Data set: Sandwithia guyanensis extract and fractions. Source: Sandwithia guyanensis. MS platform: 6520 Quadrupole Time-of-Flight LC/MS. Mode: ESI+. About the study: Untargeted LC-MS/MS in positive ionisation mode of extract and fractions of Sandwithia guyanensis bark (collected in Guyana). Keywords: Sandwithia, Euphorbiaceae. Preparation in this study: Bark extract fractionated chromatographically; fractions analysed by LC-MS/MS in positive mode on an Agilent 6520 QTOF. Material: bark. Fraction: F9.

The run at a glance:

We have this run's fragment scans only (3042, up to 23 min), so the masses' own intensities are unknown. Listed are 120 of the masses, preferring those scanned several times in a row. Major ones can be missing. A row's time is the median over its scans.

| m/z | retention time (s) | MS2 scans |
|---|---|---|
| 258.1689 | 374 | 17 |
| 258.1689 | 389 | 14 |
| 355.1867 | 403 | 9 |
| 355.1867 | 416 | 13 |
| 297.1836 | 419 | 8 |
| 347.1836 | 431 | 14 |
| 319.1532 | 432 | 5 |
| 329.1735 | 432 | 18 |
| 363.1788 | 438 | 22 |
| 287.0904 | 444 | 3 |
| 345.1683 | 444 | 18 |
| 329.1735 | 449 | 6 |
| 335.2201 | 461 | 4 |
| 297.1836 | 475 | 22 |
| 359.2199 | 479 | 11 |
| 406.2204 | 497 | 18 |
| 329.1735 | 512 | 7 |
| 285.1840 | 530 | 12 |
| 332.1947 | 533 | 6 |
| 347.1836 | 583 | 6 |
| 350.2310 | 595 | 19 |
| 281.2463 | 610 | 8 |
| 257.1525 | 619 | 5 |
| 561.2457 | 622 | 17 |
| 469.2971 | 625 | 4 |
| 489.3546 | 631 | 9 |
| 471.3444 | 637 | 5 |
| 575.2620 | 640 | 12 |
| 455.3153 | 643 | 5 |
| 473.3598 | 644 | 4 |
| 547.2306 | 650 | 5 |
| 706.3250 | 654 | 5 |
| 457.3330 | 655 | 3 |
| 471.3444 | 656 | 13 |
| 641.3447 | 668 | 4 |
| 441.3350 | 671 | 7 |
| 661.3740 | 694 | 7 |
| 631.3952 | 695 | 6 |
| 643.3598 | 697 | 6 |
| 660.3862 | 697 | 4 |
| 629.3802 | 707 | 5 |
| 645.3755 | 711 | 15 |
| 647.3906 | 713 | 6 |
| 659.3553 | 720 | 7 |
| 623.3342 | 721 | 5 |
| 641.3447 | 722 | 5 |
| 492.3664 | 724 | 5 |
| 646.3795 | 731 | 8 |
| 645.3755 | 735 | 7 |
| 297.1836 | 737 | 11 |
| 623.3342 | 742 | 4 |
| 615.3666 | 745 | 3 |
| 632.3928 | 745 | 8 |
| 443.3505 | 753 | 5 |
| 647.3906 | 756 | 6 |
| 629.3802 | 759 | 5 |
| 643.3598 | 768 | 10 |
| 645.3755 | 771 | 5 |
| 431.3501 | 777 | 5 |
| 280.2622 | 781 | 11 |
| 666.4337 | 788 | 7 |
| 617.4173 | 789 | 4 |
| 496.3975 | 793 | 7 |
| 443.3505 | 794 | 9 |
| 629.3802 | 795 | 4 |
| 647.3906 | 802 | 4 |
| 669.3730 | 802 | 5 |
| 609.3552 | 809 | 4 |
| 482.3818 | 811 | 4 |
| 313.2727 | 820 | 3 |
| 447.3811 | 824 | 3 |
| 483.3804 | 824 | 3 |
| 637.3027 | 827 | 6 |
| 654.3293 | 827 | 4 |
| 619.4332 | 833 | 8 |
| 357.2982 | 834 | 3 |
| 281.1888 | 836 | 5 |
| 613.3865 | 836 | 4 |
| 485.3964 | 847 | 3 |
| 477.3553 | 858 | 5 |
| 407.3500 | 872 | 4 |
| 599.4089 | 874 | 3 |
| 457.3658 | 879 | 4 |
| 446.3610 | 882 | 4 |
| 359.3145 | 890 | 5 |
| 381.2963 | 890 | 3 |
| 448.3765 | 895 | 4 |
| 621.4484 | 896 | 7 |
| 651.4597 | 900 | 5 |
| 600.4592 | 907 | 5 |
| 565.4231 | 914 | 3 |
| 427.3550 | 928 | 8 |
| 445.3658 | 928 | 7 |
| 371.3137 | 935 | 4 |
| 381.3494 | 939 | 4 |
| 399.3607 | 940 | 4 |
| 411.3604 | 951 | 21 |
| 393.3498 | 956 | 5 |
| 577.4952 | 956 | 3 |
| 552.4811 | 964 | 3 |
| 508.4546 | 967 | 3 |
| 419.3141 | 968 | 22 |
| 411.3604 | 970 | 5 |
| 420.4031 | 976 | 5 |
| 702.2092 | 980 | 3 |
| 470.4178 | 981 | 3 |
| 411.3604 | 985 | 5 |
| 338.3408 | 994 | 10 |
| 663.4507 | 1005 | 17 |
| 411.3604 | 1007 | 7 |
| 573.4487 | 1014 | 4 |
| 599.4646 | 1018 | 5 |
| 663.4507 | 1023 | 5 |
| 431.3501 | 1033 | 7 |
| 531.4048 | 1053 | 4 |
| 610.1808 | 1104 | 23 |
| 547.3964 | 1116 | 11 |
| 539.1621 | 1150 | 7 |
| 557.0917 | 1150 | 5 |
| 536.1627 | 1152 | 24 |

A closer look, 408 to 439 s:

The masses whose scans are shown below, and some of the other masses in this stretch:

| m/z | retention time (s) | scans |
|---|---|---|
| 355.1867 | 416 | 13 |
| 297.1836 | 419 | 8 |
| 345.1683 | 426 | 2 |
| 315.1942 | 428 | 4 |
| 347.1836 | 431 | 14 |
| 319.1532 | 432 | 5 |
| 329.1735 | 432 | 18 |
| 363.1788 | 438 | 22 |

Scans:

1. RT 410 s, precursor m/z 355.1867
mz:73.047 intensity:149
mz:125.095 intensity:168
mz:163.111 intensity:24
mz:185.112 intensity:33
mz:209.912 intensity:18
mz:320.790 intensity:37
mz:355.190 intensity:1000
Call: The ion is C20H28NaO4+. A better scan would help confirm this.

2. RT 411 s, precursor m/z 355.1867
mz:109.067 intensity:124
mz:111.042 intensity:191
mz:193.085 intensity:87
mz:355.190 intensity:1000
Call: Best ion formula, uncertain: C20H28NaO4+.
Assigned peaks: 111.042: C4H8NaO2+; 193.085: C9H14NaO3+; 355.190: precursor

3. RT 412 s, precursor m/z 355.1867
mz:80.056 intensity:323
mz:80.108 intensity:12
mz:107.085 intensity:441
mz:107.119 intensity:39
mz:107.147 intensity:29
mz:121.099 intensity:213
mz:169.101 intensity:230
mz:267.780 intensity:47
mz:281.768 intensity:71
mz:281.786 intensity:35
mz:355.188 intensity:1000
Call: Best ion formula, uncertain: C20H28NaO4+.
Ranked candidates for C20H28O4 [M+Na]+: Sonomolide B, C=CC1=CCC2C(CC3OC(=O)C4(C)C(O)CCC2(C)C34O)C1C: 10%; Premarrubiin, CC1CC2OC(=O)C3(C)CCCC(C)(C23)C12CCC1(C=COC1)O2: 6%; something else: 84%
Assigned peaks: 107.085: C8H11+; 169.101: C13H13+; 355.188: precursor

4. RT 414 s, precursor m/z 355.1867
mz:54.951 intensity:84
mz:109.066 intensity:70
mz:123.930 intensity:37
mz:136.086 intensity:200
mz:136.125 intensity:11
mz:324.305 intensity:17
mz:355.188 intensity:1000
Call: Best ion formula, uncertain: C20H28NaO4+. A better scan would help confirm this.
Ranked candidates for C20H28O4 [M+Na]+: Sonomolide B, C=CC1=CCC2C(CC3OC(=O)C4(C)C(O)CCC2(C)C34O)C1C: 7%; Premarrubiin, CC1CC2OC(=O)C3(C)CCCC(C)(C23)C12CCC1(C=COC1)O2: 4%; something else: 89%

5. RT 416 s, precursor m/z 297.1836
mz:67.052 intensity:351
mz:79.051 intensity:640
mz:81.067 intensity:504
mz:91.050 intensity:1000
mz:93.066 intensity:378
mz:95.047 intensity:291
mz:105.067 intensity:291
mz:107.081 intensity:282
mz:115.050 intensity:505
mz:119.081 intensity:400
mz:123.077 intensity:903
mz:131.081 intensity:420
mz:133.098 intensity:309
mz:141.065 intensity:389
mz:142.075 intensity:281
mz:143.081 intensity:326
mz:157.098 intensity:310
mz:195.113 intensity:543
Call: Best ion formula, uncertain: C20H25O2+. Much of the strong signal is not assigned to this ion.

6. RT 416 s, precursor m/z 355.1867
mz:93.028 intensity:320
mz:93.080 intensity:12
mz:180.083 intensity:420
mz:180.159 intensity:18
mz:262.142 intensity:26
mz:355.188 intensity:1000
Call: Best ion formula, uncertain: C20H28NaO4+. A better scan would help confirm this.

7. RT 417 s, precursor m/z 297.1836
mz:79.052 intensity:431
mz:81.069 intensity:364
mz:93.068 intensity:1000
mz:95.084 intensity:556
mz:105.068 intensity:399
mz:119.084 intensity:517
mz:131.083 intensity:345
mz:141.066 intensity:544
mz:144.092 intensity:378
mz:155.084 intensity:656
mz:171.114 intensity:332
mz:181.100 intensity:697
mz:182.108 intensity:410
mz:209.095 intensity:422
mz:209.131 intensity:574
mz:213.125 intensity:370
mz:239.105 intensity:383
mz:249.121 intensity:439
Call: The ion is C20H25O2+. A better scan would help confirm this.

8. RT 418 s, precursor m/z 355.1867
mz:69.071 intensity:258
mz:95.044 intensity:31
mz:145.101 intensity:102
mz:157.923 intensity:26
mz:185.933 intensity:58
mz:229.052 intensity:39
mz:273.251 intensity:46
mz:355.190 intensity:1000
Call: Best ion formula, uncertain: C20H28NaO4+.
Assigned peaks: 69.071: C5H9+; 145.101: C11H13+; 355.190: precursor

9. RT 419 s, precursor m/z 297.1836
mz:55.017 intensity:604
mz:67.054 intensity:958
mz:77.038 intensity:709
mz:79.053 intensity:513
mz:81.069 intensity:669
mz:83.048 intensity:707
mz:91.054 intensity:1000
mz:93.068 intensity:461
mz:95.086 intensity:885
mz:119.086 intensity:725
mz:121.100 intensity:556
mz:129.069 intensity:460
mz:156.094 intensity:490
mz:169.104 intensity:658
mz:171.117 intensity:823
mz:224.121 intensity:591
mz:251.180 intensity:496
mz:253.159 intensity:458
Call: The ion is C20H25O2+.
Assigned peaks: 55.017: C3H3O+; 67.054: C5H7+; 77.038: C6H5+; 79.053: C6H7+; 81.069: C6H9+; 83.048: C5H7O+; 91.054: C7H7+; 95.086: C7H11+; 119.086: C9H11+; 121.100: C9H13+; 156.094: C12H12+•; 171.117: C13H15+; 251.180: C19H23+ loss of CH2O2; 253.159: C18H21O+ loss of C2H4O

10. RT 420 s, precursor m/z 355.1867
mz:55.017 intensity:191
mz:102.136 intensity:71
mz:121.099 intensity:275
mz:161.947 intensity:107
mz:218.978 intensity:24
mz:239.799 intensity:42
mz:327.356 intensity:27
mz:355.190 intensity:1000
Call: Best ion formula, uncertain: C20H28NaO4+.
Assigned peaks: 55.017: C3H3O+; 355.190: precursor

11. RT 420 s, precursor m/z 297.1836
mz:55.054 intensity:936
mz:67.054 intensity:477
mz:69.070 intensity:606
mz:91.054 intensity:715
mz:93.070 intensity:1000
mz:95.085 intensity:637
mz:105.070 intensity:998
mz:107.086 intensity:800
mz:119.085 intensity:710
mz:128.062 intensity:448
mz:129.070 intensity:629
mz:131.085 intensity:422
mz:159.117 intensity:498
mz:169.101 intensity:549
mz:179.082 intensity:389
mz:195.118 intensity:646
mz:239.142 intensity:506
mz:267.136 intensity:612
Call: Best ion formula, uncertain: C20H25O2+.
Assigned peaks: 55.054: C4H7+; 67.054: C5H7+; 69.070: C5H9+; 91.054: C7H7+; 93.070: C7H9+; 95.085: C7H11+; 105.070: C8H9+; 107.086: C8H11+; 119.085: C9H11+; 128.062: C10H8+•; 129.070: C10H9+; 131.085: C10H11+; 159.117: C12H15+; 169.101: C13H13+; 195.118: C15H15+

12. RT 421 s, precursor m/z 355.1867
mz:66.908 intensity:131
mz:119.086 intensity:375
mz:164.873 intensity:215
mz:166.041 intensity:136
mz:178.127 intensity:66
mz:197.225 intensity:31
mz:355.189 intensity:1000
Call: Best ion formula, uncertain: C20H28NaO4+.
Assigned peaks: 119.086: C9H11+; 355.189: precursor

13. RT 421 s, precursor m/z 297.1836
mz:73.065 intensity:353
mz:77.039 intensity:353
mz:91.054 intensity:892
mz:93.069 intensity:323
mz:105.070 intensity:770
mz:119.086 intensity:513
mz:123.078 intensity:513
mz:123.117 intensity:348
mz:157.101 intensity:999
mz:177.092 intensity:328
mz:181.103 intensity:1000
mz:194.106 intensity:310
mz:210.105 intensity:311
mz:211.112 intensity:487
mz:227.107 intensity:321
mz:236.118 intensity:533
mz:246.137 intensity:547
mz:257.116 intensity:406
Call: Best ion formula, uncertain: C20H25O2+.
Assigned peaks: 73.065: C4H9O+; 77.039: C6H5+; 91.054: C7H7+; 93.069: C7H9+; 105.070: C8H9+; 119.086: C9H11+; 123.117: C9H15+; 157.101: C12H13+; 177.092: C11H13O2+; 210.105: C15H14O+•; 211.112: C15H15O+ loss of C5H10O; 227.107: C15H15O2+ loss of C5H10

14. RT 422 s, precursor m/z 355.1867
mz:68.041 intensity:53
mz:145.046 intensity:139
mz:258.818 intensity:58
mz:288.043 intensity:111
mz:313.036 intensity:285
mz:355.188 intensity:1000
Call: Best ion formula, uncertain: C20H28NaO4+. A better scan would help confirm this.

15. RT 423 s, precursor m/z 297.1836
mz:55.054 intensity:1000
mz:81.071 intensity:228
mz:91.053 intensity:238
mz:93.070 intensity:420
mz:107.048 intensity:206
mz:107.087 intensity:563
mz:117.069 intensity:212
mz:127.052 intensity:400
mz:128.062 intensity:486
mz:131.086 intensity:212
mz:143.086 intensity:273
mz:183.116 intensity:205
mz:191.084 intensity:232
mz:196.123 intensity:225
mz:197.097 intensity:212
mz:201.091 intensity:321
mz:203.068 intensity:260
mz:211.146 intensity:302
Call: The ion is C20H25O2+.
Assigned peaks: 55.054: C4H7+; 81.071: C6H9+; 93.070: C7H9+; 107.048: C7H7O+; 117.069: C9H9+; 128.062: C10H8+•; 131.086: C10H11+; 143.086: C11H11+; 183.116: C14H15+; 197.097: C14H13O+; 201.091: C13H13O2+ loss of C7H12

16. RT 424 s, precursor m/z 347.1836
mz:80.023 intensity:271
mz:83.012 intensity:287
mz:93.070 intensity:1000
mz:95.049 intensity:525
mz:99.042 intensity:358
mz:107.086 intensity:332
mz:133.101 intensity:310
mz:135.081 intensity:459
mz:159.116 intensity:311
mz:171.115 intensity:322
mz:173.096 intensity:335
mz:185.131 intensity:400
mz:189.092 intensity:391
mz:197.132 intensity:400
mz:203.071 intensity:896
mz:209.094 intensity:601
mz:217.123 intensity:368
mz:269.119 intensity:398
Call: The ion is C20H27O5+.
Assigned peaks: 83.012: C4H3O2+; 93.070: C7H9+; 95.049: C6H7O+; 107.086: C8H11+; 133.101: C10H13+; 135.081: C9H11O+; 173.096: C12H13O+; 197.132: C15H17+; 203.071: C12H11O3+; 217.123: C14H17O2+

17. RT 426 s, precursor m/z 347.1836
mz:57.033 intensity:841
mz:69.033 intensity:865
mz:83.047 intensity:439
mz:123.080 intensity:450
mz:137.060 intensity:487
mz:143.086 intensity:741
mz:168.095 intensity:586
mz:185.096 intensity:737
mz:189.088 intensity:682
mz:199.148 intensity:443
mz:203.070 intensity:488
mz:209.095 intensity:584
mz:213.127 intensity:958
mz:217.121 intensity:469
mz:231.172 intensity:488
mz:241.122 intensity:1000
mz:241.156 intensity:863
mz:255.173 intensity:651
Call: The ion is C20H27O5+.
Assigned peaks: 57.033: C3H5O+; 69.033: C4H5O+; 123.080: C8H11O+; 137.060: C8H9O2+; 143.086: C11H11+; 185.096: C13H13O+; 199.148: C15H19+; 203.070: C12H11O3+; 213.127: C15H17O+; 241.122: C16H17O2+; 255.173: C18H23O+ loss of C2H4O4

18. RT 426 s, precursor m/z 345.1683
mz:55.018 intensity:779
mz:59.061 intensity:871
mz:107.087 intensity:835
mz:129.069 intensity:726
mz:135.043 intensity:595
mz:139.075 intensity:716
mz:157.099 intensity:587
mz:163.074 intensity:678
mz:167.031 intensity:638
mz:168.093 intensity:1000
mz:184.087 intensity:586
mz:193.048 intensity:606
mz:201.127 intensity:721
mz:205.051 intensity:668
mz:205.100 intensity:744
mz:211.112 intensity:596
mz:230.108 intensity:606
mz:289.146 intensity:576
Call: Ion C20H25O5+, likely [M+H]+ of C20H24O5; structure open.

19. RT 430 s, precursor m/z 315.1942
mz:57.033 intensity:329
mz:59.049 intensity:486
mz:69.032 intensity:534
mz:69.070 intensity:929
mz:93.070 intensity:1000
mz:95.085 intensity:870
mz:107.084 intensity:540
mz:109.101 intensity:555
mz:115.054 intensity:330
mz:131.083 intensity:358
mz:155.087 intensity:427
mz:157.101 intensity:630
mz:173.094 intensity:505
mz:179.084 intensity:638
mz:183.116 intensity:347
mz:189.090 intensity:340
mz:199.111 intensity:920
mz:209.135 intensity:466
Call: The ion is C20H27O3+.
Ranked candidates: 4-Oxoretinoic acid, CC(C=CC1=C(C)C(=O)CCC1(C)C)=CC=CC(C)=CC(=O)O as [M+H]+: 24%; dihydroxyretinoate, CC(C=CC1=C(C)C(O)CCC1(C)CO)=CC=CC(C)=CC(=O)O as [M+H-H2O]+: 4%; something else: 72%
Assigned peaks: 57.033: C3H5O+; 59.049: C3H7O+; 69.070: C5H9+; 93.070: C7H9+; 95.085: C7H11+; 109.101: C8H13+; 115.054: C9H7+; 157.101: C12H13+; 199.111: C14H15O+

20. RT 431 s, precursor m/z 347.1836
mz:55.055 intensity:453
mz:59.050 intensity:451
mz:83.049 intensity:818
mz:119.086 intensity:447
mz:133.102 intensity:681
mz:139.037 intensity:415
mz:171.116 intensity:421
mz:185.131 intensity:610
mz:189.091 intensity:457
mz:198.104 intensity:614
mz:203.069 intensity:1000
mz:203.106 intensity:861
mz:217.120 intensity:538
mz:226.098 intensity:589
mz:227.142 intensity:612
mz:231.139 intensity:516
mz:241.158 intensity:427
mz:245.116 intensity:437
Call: The ion is C20H27O5+.
Assigned peaks: 55.055: C4H7+; 59.050: C3H7O+; 83.049: C5H7O+; 119.086: C9H11+; 133.102: C10H13+; 189.091: C12H13O2+; 198.104: C14H14O+•; 203.106: C13H15O2+; 226.098: C15H14O2+•; 245.116: C15H17O3+

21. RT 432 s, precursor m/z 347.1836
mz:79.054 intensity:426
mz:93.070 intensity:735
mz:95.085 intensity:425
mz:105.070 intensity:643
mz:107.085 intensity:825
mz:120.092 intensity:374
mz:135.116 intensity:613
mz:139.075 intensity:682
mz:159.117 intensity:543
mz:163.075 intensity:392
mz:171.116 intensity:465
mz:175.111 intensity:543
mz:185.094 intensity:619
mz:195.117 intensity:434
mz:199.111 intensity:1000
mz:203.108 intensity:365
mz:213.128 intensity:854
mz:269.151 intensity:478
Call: The ion is C20H27O5+.
Assigned peaks: 79.054: C6H7+; 93.070: C7H9+; 95.085: C7H11+; 105.070: C8H9+; 107.085: C8H11+; 135.116: C10H15+; 139.075: C8H11O2+; 159.117: C12H15+; 163.075: C10H11O2+; 175.111: C12H15O+; 195.117: C15H15+; 213.128: C15H17O+

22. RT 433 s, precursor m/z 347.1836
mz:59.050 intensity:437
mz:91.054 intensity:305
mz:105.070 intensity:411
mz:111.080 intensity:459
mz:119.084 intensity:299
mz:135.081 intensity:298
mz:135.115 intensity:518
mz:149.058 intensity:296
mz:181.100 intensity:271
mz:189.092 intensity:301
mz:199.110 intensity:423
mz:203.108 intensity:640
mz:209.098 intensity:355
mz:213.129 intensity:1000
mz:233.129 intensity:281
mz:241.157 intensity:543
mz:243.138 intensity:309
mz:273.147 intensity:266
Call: The ion is C20H27O5+.

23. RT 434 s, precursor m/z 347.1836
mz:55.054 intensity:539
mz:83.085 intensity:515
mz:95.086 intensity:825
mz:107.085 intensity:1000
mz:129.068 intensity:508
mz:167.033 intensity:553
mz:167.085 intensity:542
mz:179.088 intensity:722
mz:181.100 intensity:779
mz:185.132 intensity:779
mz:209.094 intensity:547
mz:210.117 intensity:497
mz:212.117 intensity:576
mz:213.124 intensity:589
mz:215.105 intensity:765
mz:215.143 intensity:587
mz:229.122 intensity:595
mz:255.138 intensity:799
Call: The ion is C20H27O5+.

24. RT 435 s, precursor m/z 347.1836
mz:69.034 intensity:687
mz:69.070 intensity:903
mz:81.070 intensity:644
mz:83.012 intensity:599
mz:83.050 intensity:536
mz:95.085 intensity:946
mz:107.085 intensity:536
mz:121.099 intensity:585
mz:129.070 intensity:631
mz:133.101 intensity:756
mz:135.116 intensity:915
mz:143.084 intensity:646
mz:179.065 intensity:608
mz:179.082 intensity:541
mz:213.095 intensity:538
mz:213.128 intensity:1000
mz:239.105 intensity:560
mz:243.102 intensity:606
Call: The ion is C20H27O5+.
Assigned peaks: 69.034: C4H5O+; 69.070: C5H9+; 81.070: C6H9+; 83.012: C4H3O2+; 83.050: C5H7O+; 95.085: C7H11+; 107.085: C8H11+; 129.070: C10H9+; 133.101: C10H13+; 135.116: C10H15+; 213.128: C15H17O+; 243.102: C15H15O3+

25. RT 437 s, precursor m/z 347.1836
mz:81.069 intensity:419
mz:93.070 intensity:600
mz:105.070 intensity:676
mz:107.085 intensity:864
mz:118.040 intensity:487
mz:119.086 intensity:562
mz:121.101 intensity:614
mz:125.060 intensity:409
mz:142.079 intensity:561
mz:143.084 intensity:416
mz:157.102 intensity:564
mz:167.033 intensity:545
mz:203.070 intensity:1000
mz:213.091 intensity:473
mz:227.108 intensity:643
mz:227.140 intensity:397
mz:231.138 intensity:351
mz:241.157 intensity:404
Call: The ion is C20H27O5+.
Assigned peaks: 81.069: C6H9+; 93.070: C7H9+; 105.070: C8H9+; 107.085: C8H11+; 119.086: C9H11+; 121.101: C9H13+; 125.060: C7H9O2+; 157.102: C12H13+; 167.033: C8H7O4+; 203.070: C12H11O3+; 213.091: C14H13O2+; 227.108: C15H15O2+; 231.138: C15H19O2+

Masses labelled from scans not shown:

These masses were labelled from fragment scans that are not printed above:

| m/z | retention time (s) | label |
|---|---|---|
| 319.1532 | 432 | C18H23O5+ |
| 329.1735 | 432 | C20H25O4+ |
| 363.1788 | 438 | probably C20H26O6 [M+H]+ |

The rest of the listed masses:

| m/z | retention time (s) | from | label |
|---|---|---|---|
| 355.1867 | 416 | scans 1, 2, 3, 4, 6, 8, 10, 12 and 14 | probably C20H28NaO4+ |
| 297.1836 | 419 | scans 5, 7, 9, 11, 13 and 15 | tentatively C20H25O2+ (the spectrum may be mixed) |
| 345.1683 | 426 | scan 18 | probably C20H24O5 [M+H]+ |
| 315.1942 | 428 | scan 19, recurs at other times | C20H27O3+ (perhaps background, or a peak's tail) |
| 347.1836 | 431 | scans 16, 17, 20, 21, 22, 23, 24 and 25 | C20H27O5+ |